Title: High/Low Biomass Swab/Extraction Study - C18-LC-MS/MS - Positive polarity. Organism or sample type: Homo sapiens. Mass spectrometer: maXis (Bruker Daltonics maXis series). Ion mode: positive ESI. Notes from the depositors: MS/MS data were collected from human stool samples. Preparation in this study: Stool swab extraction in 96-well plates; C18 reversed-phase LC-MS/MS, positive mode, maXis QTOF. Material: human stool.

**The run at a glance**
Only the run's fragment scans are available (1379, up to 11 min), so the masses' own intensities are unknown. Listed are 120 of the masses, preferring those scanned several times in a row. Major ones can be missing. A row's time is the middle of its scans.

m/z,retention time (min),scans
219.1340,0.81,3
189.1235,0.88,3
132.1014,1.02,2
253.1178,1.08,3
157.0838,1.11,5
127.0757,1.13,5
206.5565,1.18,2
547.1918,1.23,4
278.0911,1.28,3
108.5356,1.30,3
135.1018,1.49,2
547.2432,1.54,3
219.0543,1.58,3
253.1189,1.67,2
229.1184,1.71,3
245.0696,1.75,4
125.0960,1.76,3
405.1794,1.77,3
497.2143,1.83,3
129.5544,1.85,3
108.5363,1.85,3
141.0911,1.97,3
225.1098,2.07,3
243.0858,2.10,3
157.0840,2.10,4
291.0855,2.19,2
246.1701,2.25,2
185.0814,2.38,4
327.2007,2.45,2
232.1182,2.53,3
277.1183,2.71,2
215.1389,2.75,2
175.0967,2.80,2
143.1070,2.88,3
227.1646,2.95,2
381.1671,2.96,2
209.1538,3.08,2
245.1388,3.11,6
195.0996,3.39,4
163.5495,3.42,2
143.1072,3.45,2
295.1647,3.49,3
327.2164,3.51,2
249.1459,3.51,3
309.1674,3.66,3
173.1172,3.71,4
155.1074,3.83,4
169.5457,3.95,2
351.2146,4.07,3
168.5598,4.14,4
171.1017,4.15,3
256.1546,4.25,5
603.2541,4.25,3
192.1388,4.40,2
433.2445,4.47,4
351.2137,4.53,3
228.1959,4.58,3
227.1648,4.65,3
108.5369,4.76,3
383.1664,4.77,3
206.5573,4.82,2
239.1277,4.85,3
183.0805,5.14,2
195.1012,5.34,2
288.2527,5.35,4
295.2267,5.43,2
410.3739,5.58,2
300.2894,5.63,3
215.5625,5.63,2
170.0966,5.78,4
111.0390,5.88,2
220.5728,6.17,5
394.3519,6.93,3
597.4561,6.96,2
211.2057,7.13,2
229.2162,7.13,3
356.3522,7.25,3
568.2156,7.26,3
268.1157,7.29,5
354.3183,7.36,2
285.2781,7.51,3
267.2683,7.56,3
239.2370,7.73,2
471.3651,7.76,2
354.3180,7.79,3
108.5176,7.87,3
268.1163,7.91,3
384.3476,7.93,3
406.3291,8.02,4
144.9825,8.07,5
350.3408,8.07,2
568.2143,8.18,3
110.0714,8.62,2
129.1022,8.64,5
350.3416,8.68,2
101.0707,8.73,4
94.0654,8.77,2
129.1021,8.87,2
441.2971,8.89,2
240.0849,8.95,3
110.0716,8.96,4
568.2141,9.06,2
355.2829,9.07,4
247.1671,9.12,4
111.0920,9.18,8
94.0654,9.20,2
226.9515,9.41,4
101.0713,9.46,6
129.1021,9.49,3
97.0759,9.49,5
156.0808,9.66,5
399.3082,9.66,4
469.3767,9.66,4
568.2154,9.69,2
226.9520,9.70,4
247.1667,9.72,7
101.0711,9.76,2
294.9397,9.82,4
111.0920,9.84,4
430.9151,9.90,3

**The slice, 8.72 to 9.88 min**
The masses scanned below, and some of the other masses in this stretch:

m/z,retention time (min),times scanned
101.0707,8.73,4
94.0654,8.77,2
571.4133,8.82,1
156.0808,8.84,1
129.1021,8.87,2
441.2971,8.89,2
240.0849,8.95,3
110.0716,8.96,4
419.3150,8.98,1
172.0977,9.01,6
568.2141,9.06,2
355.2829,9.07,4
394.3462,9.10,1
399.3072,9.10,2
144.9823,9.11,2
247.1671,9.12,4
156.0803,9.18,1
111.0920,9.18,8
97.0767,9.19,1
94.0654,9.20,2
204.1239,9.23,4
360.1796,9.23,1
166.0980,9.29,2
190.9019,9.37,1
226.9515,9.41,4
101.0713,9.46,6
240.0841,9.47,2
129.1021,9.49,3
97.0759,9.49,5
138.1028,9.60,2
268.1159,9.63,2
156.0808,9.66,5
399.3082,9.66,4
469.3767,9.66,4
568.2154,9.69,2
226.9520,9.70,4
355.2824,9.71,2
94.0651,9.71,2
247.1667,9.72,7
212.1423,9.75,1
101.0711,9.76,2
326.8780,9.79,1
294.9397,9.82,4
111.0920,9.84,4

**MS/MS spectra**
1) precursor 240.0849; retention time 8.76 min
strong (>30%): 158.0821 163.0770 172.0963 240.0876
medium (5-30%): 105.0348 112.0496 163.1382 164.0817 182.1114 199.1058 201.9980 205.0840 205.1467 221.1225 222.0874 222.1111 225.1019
Candidate ion formulas, none certain: C11H14NO5+ 0.23. Small ions: 112.0496 C4H6N3O+.

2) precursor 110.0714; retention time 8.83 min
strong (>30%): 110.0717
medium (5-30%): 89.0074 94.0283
The ion is C5H8N3+. This scan alone may not settle the call.

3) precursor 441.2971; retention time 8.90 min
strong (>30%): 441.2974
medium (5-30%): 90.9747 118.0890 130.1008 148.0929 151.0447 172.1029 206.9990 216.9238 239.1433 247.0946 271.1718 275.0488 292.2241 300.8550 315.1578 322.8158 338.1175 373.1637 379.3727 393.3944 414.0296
Tentative composition C26H42NaO4+. Another ion of the same compound would help confirm this. Much of the strong signal is not assigned to this ion.

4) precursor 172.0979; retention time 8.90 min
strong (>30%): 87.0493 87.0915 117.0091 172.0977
Tentative composition C8H14NO3+. This scan alone may not settle the call.

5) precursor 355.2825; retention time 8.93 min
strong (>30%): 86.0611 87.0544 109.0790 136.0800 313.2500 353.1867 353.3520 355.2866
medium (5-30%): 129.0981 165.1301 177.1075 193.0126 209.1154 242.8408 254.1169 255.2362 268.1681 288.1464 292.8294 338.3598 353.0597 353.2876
Small ions: 87.0544 C3H7N2O+, 86.0611 C4H8NO+.

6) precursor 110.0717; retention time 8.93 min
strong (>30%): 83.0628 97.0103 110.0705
The ion is C5H8N3+. This scan alone may not settle the call.

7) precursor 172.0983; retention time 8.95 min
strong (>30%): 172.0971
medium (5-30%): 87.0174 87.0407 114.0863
Tentative composition C8H14NO3+. This scan alone may not settle the call.

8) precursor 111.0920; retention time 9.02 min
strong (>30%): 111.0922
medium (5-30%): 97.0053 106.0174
Tentative composition C6H11N2+. This scan alone may not settle the call.

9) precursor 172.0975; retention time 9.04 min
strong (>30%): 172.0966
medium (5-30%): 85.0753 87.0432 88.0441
Tentative composition C8H14NO3+. This scan alone may not settle the call.

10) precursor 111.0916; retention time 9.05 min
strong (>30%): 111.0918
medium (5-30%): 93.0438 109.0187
Tentative composition C6H11N2+.

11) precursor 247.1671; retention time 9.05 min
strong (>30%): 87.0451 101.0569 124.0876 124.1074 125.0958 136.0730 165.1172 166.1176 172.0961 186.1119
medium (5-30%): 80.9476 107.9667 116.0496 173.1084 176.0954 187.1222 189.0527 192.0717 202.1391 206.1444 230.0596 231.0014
The ion at 124.0876 would be the monomer if this is a proton-bound dimer. Small ions: 87.0451 C4H7O2+.

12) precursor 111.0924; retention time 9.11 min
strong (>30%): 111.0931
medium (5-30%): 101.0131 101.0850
The ion is C6H11N2+. This scan alone may not settle the call.

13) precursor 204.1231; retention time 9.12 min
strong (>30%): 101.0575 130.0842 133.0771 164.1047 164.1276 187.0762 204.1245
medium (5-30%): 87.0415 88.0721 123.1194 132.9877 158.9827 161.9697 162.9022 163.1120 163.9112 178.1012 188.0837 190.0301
Tentative composition C9H18NO4+. This scan alone may not settle the call. Much of the strong signal is not assigned to this ion.

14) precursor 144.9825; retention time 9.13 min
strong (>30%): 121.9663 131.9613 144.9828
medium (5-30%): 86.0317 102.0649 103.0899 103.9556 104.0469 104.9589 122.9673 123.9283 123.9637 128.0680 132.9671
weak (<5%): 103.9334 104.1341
Likely iron adduct ion: FeC3H7NO2+.

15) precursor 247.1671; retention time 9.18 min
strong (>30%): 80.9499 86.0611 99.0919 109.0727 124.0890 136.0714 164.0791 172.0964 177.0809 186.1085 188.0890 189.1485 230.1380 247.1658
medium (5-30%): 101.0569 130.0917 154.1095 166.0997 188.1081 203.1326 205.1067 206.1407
The ion at 124.0890 would be the monomer if this is a proton-bound dimer. Small ions: 99.0919 C5H11N2+, 86.0611 C4H8NO+.

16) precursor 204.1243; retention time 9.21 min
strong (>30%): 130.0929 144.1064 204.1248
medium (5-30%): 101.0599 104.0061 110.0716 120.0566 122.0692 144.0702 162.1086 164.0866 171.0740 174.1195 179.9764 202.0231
Tentative composition C9H18NO4+. This scan alone may not settle the call.

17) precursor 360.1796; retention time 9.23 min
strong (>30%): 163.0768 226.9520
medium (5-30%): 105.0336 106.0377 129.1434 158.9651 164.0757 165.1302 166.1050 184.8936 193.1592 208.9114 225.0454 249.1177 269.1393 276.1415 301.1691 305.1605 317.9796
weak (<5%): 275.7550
Tentative composition C20H26NO5+. This scan alone may not settle the call.

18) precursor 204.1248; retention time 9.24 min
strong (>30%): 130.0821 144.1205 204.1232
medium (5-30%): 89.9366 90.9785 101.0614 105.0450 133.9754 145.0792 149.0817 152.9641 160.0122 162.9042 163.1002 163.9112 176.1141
Tentative composition C9H18NO4+. This scan alone may not settle the call. Much of the strong signal is not assigned to this ion.

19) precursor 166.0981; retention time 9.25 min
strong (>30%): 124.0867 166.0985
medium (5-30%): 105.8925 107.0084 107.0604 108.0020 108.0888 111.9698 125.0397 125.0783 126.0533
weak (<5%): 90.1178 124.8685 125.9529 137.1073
Tentative composition C8H12N3O+. This scan alone may not settle the call.

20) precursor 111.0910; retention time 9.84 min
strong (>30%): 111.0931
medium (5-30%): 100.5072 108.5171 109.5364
The ion is C6H11N2+. This scan alone may not settle the call.

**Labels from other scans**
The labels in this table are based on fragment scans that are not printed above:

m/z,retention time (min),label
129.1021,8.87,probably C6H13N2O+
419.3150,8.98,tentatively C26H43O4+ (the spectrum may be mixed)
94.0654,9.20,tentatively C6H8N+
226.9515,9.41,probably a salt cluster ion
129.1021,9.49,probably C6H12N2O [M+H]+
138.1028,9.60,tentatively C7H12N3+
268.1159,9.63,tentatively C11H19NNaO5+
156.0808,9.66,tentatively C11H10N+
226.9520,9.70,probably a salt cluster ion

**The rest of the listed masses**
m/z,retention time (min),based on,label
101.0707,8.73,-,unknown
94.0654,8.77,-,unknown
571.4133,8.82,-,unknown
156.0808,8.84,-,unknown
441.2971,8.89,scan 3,tentatively C26H42NaO4+ (the spectrum may be mixed)
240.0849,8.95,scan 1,unknown
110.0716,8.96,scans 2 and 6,probably C5H8N3+
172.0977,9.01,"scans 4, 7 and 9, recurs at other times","tentatively C8H14NO3+ (perhaps background, or a peak's tail)"
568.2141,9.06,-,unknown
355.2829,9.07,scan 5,unknown
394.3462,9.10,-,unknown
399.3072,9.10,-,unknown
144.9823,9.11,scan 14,probably an iron adduct ion
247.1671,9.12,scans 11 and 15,unknown
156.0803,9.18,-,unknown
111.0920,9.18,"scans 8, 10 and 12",tentatively C6H11N2+
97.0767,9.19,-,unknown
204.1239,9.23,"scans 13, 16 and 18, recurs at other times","tentatively C9H18NO4+ (the spectrum may be mixed) (perhaps background, or a peak's tail)"
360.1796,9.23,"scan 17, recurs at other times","tentatively C20H26NO5+ (perhaps background, or a peak's tail)"
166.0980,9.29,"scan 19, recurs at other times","tentatively C8H12N3O+ (perhaps background, or a peak's tail)"
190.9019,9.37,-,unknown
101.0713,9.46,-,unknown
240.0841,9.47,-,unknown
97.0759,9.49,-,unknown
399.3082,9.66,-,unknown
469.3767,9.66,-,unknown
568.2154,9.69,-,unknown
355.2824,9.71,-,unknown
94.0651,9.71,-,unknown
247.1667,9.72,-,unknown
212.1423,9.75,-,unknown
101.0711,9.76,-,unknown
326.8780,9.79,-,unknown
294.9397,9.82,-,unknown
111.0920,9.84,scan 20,probably C6H11N2+